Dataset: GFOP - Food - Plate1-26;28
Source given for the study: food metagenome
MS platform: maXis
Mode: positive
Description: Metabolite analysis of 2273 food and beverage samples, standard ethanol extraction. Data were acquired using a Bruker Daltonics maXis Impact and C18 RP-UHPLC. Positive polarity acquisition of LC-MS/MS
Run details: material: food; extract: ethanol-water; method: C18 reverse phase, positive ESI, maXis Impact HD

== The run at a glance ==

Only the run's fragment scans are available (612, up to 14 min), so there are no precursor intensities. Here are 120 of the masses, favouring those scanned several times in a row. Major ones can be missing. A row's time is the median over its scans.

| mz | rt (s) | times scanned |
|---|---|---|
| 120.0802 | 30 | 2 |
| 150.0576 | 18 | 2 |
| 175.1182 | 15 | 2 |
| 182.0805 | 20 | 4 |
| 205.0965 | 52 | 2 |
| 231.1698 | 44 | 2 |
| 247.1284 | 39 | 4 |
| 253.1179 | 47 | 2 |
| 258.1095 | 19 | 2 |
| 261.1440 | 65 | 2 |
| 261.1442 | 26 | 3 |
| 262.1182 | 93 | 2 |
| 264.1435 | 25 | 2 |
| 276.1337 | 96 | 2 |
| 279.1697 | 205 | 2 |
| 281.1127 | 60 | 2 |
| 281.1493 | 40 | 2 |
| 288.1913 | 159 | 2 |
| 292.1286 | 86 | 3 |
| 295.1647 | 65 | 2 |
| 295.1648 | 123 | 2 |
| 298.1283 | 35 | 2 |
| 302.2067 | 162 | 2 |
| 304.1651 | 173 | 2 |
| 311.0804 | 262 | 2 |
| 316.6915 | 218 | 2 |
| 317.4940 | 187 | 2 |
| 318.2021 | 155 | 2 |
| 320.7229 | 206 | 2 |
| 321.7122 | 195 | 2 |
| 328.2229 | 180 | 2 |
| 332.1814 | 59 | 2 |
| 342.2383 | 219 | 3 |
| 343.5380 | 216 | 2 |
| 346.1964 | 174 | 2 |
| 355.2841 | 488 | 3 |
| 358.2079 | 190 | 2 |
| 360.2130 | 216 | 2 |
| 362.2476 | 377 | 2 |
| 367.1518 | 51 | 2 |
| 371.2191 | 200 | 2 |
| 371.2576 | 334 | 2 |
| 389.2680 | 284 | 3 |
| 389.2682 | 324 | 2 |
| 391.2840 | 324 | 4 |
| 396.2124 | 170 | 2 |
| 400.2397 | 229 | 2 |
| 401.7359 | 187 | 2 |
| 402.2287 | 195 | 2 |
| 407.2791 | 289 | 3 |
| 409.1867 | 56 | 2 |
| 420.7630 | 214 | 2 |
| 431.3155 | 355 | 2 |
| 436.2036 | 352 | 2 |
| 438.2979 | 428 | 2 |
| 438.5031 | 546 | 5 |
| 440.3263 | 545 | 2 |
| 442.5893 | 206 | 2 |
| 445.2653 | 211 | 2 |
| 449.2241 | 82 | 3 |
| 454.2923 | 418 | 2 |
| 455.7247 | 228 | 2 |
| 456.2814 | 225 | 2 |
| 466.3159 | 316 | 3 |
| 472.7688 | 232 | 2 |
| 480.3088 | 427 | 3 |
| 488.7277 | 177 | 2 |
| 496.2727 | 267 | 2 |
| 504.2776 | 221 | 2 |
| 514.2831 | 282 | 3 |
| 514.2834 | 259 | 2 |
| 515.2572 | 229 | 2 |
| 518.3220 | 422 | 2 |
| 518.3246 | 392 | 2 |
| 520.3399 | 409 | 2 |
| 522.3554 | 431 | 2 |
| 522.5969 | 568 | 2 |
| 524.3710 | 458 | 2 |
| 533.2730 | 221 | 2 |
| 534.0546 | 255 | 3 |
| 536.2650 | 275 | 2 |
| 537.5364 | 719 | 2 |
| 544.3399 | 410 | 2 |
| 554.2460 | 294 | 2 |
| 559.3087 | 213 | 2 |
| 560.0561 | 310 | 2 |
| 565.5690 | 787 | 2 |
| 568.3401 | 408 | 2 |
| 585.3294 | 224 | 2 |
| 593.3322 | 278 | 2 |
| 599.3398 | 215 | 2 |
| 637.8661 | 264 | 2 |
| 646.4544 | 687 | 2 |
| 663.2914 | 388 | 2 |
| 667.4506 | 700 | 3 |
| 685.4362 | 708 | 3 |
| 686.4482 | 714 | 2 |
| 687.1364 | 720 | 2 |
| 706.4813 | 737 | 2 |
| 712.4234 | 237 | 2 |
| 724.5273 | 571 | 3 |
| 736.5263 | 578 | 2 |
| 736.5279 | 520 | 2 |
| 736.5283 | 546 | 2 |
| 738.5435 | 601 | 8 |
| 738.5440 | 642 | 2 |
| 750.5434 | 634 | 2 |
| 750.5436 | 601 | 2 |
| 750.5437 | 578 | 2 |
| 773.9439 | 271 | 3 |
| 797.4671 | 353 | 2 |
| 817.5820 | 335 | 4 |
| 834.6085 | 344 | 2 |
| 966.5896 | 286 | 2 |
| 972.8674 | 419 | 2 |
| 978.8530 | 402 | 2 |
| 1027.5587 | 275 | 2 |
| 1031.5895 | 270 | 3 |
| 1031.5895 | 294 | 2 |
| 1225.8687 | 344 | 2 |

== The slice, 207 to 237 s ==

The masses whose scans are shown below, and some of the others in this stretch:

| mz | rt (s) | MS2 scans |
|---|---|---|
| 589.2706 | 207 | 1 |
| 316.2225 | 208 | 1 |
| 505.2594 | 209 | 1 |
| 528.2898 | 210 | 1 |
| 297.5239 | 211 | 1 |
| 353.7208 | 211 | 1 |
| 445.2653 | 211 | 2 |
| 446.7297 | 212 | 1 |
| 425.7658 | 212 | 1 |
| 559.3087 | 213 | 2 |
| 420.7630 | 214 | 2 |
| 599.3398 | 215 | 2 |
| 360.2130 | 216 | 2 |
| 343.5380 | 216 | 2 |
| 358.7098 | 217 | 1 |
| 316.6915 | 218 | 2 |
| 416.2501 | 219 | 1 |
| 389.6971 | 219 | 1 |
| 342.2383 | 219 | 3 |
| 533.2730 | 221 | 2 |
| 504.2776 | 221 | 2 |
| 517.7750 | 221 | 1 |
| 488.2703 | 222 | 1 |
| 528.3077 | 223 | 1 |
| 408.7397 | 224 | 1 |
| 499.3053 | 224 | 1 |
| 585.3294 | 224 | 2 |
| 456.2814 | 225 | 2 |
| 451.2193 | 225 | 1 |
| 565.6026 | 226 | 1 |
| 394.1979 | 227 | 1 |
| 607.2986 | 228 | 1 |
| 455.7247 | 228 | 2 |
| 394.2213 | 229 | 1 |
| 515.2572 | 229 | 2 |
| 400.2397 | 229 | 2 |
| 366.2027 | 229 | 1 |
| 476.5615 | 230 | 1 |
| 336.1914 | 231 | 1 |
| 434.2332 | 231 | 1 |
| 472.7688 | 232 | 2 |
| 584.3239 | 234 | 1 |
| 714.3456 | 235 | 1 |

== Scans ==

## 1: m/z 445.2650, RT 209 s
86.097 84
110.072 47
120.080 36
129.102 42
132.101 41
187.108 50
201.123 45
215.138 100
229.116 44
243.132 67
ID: Ion C20H37N4O7+, likely [M+H]+ of C20H36N4O7; structure open. Confidence 0.81.
Peaks:
86.097: C5H12N+
110.072: C5H8N3+
132.101: C6H14NO2+
201.123: C9H17N2O3+
215.138: C10H19N2O3+
243.132: C11H19N2O4+

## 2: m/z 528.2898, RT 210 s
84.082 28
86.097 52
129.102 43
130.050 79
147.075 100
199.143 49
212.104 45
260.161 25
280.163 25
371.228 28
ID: Low-mass fragments fit 147.075 C5H11N2O3+, 130.050 C5H8NO3+. Formula: undetermined. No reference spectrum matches.

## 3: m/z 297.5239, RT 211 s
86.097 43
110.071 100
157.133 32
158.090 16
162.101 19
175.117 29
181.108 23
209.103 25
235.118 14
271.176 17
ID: Low-mass fragments fit 86.097 C5H12N+. Often a marker: 86.097 (leucine or isoleucine immonium); isomers are possible. Formula: undetermined. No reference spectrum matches.

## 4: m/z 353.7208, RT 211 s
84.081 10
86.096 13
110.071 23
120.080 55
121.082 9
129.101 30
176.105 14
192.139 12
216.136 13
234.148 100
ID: Low-mass fragments fit 110.071 C5H8N3+, 86.096 C5H12N+, 84.081 C5H10N+. Often a marker: 110.071 (histidine immonium); isomers are possible. Formula: undetermined. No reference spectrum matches.

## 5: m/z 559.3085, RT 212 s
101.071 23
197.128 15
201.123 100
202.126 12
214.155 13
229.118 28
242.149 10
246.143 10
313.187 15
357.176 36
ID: Ion C24H43N6O9+, likely [M+H]+ of C24H42N6O9; structure open. Confidence 0.73.
Peaks:
101.071: C4H9N2O+
197.128: C10H17N2O2+
201.123: C9H17N2O3+
214.155: C10H20N3O2+
242.149: C11H20N3O3+
246.143: C10H20N3O4+
313.187: C14H25N4O4+
357.176: C15H25N4O6+

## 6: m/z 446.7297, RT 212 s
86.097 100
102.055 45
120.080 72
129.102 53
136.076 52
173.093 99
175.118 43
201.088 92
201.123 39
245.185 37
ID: Low-mass fragments fit 136.076 C8H10NO+, 102.055 C4H8NO2+. Often a marker: 136.076 (tyrosine immonium); isomers are possible. Formula: undetermined. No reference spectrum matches.

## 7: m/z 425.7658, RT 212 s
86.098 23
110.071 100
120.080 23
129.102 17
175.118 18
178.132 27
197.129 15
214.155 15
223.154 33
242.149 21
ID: Low-mass fragments fit 110.071 C5H8N3+. Often a marker: 110.071 (histidine immonium); isomers are possible. Formula: undetermined. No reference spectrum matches.

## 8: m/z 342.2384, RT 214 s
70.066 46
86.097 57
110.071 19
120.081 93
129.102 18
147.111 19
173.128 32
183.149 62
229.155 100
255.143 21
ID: Ion C17H32N3O4+, likely [M+H]+ of C17H31N3O4; structure open. Confidence 0.93.
Peaks:
86.097: C5H12N+
110.071: C5H8N3+
147.111: C6H15N2O2+
173.128: C8H17N2O2+
183.149: C10H19N2O+
229.155: C11H21N2O3+

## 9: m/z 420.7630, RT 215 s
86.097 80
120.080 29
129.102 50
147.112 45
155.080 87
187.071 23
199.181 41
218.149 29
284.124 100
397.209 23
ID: Low-mass fragments fit 147.112 C6H15N2O2+, 86.097 C5H12N+. Often a marker: 86.097 (leucine or isoleucine immonium); isomers are possible. Formula: undetermined. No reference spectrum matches.

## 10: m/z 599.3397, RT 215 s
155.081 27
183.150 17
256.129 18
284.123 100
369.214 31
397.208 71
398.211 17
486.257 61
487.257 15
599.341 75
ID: Ion C27H47N6O9+, likely [M+H]+ of C27H46N6O9; structure open. Confidence 0.80.
Peaks:
155.081: C7H11N2O2+
284.123: C12H18N3O5+
486.257: C26H36N3O6+
599.341: C27H47N6O9+ (precursor)

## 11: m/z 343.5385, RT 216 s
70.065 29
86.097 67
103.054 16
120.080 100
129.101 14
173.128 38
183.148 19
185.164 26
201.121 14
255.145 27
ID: Low-mass fragments fit 103.054 C8H7+, 86.097 C5H12N+, 70.065 C4H8N+. Often a marker: 86.097 (leucine or isoleucine immonium), 70.065 (proline immonium); isomers are possible. Formula: undetermined. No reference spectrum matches.

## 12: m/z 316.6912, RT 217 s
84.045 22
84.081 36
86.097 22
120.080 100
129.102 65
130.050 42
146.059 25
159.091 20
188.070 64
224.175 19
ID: Low-mass fragments fit 84.081 C5H10N+. Often a marker: 84.081 (lysine or pipecolate immonium); isomers are possible. Formula: undetermined. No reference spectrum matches.

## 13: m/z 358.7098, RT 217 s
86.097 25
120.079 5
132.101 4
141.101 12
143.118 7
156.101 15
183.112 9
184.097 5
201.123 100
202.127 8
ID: Low-mass fragments fit 143.118 C7H15N2O+, 86.097 C5H12N+. Often a marker: 86.097 (leucine or isoleucine immonium); isomers are possible. Formula: undetermined. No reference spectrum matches.

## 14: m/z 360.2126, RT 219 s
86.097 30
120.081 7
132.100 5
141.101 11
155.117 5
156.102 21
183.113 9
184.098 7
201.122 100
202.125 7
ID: Ion C16H30N3O6+, likely [M+H]+ of C16H29N3O6; structure open. Confidence 0.99. Class: Polypeptides.
Peaks:
86.097: C5H12N+
155.117: C8H15N2O+
156.102: C8H14NO2+
183.113: C9H15N2O2+
201.122: C9H17N2O3+
Structure candidates for C16H29N3O6 [M+H]+, most likely first:
Asp-Ile-Ile, CCC(C)C(NC(=O)C(NC(=O)C(N)CC(=O)O)C(C)CC)C(=O)O 0.11
Asp-Leu-Ile, CCC(C)C(NC(=O)C(CC(C)C)NC(=O)C(N)CC(=O)O)C(=O)O 0.08
Asp-Leu-Leu, CC(C)CC(NC(=O)C(CC(C)C)NC(=O)C(N)CC(=O)O)C(=O)O 0.07
Asp-Ile-Leu, CCC(C)C(NC(=O)C(N)CC(=O)O)C(=O)NC(CC(C)C)C(=O)O 0.07
not listed 0.67

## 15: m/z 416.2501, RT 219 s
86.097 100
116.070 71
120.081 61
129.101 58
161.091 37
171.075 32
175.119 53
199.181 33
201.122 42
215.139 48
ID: Low-mass fragments fit 171.075 C7H11N2O3+, 161.091 C6H13N2O3+, 116.070 C5H10NO2+, 86.097 C5H12N+. Often a marker: 86.097 (leucine or isoleucine immonium); isomers are possible. Formula: undetermined. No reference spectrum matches.

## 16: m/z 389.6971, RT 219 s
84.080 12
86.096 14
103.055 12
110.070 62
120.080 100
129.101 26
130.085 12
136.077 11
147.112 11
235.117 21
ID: Low-mass fragments fit 147.112 C6H15N2O2+, 110.070 C5H8N3+, 86.096 C5H12N+, 84.080 C5H10N+. Often a marker: 110.070 (histidine immonium); isomers are possible. Formula: undetermined. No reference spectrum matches.

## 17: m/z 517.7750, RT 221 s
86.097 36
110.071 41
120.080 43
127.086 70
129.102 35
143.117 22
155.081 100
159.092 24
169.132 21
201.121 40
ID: Low-mass fragments fit 159.092 C10H11N2+, 127.086 C6H11N2O+, 86.097 C5H12N+. Often a marker: 159.092 (tryptophan immonium), 86.097 (leucine or isoleucine immonium); isomers are possible. Formula: undetermined. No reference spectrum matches.

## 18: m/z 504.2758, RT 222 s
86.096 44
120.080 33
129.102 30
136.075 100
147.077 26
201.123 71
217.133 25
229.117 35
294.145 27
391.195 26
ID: Low-mass fragments fit 136.075 C8H10NO+, 86.096 C5H12N+. Often a marker: 136.075 (tyrosine immonium), 86.096 (leucine or isoleucine immonium); isomers are possible. Formula: undetermined. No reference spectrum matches.

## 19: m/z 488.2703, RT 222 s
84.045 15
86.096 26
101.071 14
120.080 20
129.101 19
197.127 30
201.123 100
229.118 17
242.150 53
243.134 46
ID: Ion C21H38N5O8+, likely [M+H]+ of C21H37N5O8; structure open. Confidence 0.91.
Peaks:
84.045: C4H6NO+
86.096: C5H12N+
101.071: C4H9N2O+
197.127: C10H17N2O2+
201.123: C9H17N2O3+
229.118: C10H17N2O4+
242.150: C11H20N3O3+
243.134: C11H19N2O4+

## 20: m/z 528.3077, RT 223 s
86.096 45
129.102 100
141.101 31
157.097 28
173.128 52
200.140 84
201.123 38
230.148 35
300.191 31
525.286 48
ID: Low-mass fragments fit 173.128 C8H17N2O2+, 86.096 C5H12N+. Often a marker: 86.096 (leucine or isoleucine immonium); isomers are possible. Formula: undetermined. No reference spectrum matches.

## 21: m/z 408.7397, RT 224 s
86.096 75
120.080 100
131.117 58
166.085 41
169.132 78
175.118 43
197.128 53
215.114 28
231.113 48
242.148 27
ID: Low-mass fragments fit 86.096 C5H12N+. Often a marker: 86.096 (leucine or isoleucine immonium); isomers are possible. Formula: undetermined. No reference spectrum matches.

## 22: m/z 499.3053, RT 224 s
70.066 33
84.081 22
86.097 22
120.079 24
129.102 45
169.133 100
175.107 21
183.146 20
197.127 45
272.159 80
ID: Low-mass fragments fit 169.133 C9H17N2O+, 84.081 C5H10N+. Often a marker: 84.081 (lysine or pipecolate immonium); isomers are possible. Formula: undetermined. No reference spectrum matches.

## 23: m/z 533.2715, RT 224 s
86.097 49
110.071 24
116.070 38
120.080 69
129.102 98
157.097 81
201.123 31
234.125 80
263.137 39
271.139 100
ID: [M+H]+ of C25H36N6O7; a weak lead is CC(C)C(NC(=O)CN)C(=O)NC(CC(N)=O)C(=O)NC(Cc1ccccc1)C(=O)N1CCCC1C(=O)O or something close to it. Confidence 0.61.
Peaks:
86.097: C5H12N+
110.071: C5H8N3+
116.070: C5H10NO2+
157.097: C7H13N2O2+
201.123: C9H17N2O3+
234.125: C14H18O3+•
271.139: C11H19N4O4+

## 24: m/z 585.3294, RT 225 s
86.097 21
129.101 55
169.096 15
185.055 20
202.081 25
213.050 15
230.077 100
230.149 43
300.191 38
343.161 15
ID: Formula: undetermined. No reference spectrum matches.

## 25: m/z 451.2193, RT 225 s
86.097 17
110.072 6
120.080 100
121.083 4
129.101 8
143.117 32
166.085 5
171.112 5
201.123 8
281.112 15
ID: Ion C21H31N4O7+, likely [M+H]+ of C21H30N4O7; structure open. Confidence 0.78.
Peaks:
86.097: C5H12N+
110.072: C5H8N3+
143.117: C7H15N2O+
166.085: C9H12NO2+
171.112: C8H15N2O2+
201.123: C9H17N2O3+
281.112: C13H17N2O5+

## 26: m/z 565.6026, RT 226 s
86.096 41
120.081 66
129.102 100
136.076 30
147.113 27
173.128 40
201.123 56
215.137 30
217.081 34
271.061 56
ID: Low-mass fragments fit 173.128 C8H17N2O2+, 136.076 C8H10NO+, 86.096 C5H12N+. Often a marker: 136.076 (tyrosine immonium), 86.096 (leucine or isoleucine immonium); isomers are possible. Formula: undetermined. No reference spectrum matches.

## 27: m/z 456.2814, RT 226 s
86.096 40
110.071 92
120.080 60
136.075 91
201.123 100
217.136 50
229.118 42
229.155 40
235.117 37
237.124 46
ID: Ion C21H38N5O6+, likely [M+H]+ of C21H37N5O6; structure open. This scan alone may not settle the call. Confidence 0.92.
Peaks:
86.096: C5H12N+
110.071: C5H8N3+
136.075: C8H10NO+
201.123: C9H17N2O3+
229.118: C10H17N2O4+
229.155: C11H21N2O3+
237.124: C12H17N2O3+
Structure candidates for C21H37N5O6 [M+H]+, most likely first:
CC(C)CC(NC(=O)C(N)CC(N)=O)C(=O)NC(CC(C)C)C(=O)N1CCCC1C(=O)O (in silico) 0.05
CCC(C)C(NC(=O)C(N)CC(N)=O)C(=O)NC(CC(C)C)C(=O)N1CCCC1C(=O)O (in silico) 0.04
CCC(C)C(NC(=O)C(CC(C)C)NC(=O)C(N)CC(N)=O)C(=O)N1CCCC1C(=O)O (in silico) 0.03
not listed 0.88

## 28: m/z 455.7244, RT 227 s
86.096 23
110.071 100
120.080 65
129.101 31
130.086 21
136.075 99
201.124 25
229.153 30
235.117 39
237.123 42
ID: Low-mass fragments fit 136.075 C8H10NO+, 130.086 C6H12NO2+, 110.071 C5H8N3+, 86.096 C5H12N+. Often a marker: 136.075 (tyrosine immonium), 110.071 (histidine immonium), 86.096 (leucine or isoleucine immonium); isomers are possible. Formula: undetermined. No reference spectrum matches.

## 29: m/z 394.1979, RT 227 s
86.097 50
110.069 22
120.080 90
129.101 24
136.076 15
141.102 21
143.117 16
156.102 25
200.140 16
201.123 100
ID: [M+H]+ of C19H27N3O6; a weak lead is Leu-Asp-Phe, CC(C)CC(N)C(=O)NC(CC(=O)O)C(=O)NC(Cc1ccccc1)C(=O)O or something close to it. Confidence 0.51.
Peaks:
86.097: C5H12N+
136.076: C8H10NO+
141.102: C7H13N2O+
143.117: C7H15N2O+
156.102: C8H14NO2+
201.123: C9H17N2O3+

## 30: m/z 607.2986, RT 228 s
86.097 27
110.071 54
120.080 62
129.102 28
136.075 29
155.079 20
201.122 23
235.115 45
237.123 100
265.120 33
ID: Low-mass fragments fit 136.075 C8H10NO+. Often a marker: 136.075 (tyrosine immonium); isomers are possible. Formula: undetermined. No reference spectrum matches.

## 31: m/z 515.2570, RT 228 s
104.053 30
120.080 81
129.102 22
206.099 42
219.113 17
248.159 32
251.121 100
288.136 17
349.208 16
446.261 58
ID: Formula: undetermined. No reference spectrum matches.

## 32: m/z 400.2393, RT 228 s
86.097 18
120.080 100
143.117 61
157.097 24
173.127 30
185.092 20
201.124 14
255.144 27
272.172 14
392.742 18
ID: Low-mass fragments fit 86.097 C5H12N+. Often a marker: 86.097 (leucine or isoleucine immonium); isomers are possible. Formula: undetermined. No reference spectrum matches.

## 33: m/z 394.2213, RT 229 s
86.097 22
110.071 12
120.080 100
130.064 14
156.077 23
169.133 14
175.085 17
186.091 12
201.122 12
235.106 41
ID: Best ion formula, uncertain: C21H32NO6+. Confidence 0.54.
Peaks:
86.097: C5H12N+
130.064: C9H8N+
186.091: C12H12NO+

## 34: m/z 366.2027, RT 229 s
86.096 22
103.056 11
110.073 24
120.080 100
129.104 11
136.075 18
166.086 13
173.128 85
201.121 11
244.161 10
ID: Ion C18H28N3O5+, likely [M+H]+ of C18H27N3O5; structure open. This scan alone may not settle the call. Confidence 0.87.
Peaks:
86.096: C5H12N+
136.075: C8H10NO+
166.086: C9H12NO2+
173.128: C8H17N2O2+
Structure candidates for C18H27N3O5 [M+H]+, most likely first:
Leu-Ser-Phe, CC(C)CC(N)C(=O)NC(CO)C(=O)NC(Cc1ccccc1)C(=O)O 0.17
Ser-Leu-Phe, CC(C)CC(NC(=O)C(N)CO)C(=O)NC(Cc1ccccc1)C(=O)O 0.05
Ile-Ser-Phe, CCC(C)C(N)C(=O)NC(CO)C(=O)NC(Cc1ccccc1)C(=O)O 0.04
Ser-Ile-Phe, CCC(C)C(NC(=O)C(N)CO)C(=O)NC(Cc1ccccc1)C(=O)O 0.03
not listed 0.71

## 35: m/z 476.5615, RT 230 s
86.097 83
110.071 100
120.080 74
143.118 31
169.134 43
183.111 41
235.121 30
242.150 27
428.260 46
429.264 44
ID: Low-mass fragments fit 169.134 C9H17N2O+, 143.118 C7H15N2O+, 110.071 C5H8N3+, 86.097 C5H12N+. Often a marker: 110.071 (histidine immonium), 86.097 (leucine or isoleucine immonium); isomers are possible. Formula: undetermined. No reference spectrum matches.

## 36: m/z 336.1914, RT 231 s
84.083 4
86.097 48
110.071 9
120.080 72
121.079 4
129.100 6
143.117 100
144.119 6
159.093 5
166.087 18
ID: Ion C17H26N3O4+, likely [M+H]+ of C17H25N3O4; structure open. Confidence 0.97.
Peaks:
86.097: C5H12N+
110.071: C5H8N3+
143.117: C7H15N2O+
Structure candidates for C17H25N3O4 [M+H]+, most likely first:
Gly-Leu-Phe, CC(C)CC(NC(=O)CN)C(=O)NC(Cc1ccccc1)C(=O)O 0.20
Leu-Gly-Phe, CC(C)CC(N)C(=O)NCC(=O)NC(Cc1ccccc1)C(=O)O 0.05
Val-Ala-Phe, CC(NC(=O)C(N)C(C)C)C(=O)NC(Cc1ccccc1)C(=O)O 0.04
not listed 0.71

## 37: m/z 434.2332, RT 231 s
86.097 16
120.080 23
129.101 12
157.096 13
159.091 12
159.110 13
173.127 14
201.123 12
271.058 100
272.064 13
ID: Best ion formula, uncertain: C27H32NO4+. The call may need more than this one scan. Some main peaks are unassigned, so the spectrum may be mixed.

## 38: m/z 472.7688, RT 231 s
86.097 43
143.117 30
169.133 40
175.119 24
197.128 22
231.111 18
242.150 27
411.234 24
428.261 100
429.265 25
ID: Low-mass fragments fit 169.133 C9H17N2O+, 86.097 C5H12N+. Often a marker: 86.097 (leucine or isoleucine immonium); isomers are possible. Formula: undetermined. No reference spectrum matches.

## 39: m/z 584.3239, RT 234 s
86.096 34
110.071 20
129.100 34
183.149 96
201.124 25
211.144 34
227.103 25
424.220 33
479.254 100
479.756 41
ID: Low-mass fragments fit 110.071 C5H8N3+, 86.096 C5H12N+. Often a marker: 110.071 (histidine immonium), 86.096 (leucine or isoleucine immonium); isomers are possible. Formula: undetermined. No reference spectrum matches.

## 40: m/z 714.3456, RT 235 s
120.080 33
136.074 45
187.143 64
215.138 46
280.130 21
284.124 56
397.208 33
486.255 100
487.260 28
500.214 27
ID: Formula: undetermined. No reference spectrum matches.

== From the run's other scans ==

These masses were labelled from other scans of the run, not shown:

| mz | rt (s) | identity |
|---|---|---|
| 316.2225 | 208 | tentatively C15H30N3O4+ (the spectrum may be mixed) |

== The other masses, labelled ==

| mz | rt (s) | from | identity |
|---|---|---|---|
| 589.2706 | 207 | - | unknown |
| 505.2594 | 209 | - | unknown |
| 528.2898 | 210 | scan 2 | unknown |
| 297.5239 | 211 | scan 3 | unknown |
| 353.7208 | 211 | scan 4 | unknown |
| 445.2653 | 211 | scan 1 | probably C20H36N4O7 [M+H]+ |
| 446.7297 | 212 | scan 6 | unknown |
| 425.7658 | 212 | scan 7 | unknown |
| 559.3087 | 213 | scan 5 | probably C24H42N6O9 [M+H]+ |
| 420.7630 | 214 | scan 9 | unknown |
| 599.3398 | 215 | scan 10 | probably C27H46N6O9 [M+H]+ |
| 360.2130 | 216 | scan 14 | probably C16H29N3O6 [M+H]+ |
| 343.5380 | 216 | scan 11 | unknown |
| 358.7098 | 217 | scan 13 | unknown |
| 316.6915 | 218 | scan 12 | unknown |
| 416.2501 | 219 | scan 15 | unknown |
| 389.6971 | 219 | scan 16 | unknown |
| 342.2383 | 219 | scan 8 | probably C17H31N3O4 [M+H]+ |
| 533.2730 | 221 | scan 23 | tentatively CC(C)C(NC(=O)CN)C(=O)NC(CC(N)=O)C(=O)NC(Cc1ccccc1)C(=O)N1CCCC1C(=O)O or an isomer, C25H36N6O7 [M+H]+ |
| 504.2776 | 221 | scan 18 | unknown |
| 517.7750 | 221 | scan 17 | unknown |
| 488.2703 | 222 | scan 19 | probably C21H37N5O8 [M+H]+ |
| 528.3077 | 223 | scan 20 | unknown |
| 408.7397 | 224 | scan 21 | unknown |
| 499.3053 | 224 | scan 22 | unknown |
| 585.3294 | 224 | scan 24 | unknown |
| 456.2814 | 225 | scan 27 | probably C21H37N5O6 [M+H]+ |
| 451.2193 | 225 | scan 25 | probably C21H30N4O7 [M+H]+ |
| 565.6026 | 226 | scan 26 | unknown |
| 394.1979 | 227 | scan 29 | tentatively Leu-Asp-Phe or an isomer, C19H27N3O6 [M+H]+ |
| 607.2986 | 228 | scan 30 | unknown |
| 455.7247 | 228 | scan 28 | unknown |
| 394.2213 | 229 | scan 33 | tentatively C21H32NO6+ |
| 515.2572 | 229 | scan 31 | unknown |
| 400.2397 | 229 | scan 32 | unknown |
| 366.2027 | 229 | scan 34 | probably C18H27N3O5 [M+H]+ |
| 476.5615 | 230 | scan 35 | unknown |
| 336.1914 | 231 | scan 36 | probably C17H25N3O4 [M+H]+ |
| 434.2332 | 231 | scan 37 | tentatively C27H32NO4+ (the spectrum may be mixed) |
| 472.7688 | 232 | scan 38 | unknown |
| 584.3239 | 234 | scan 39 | unknown |
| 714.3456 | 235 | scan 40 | unknown |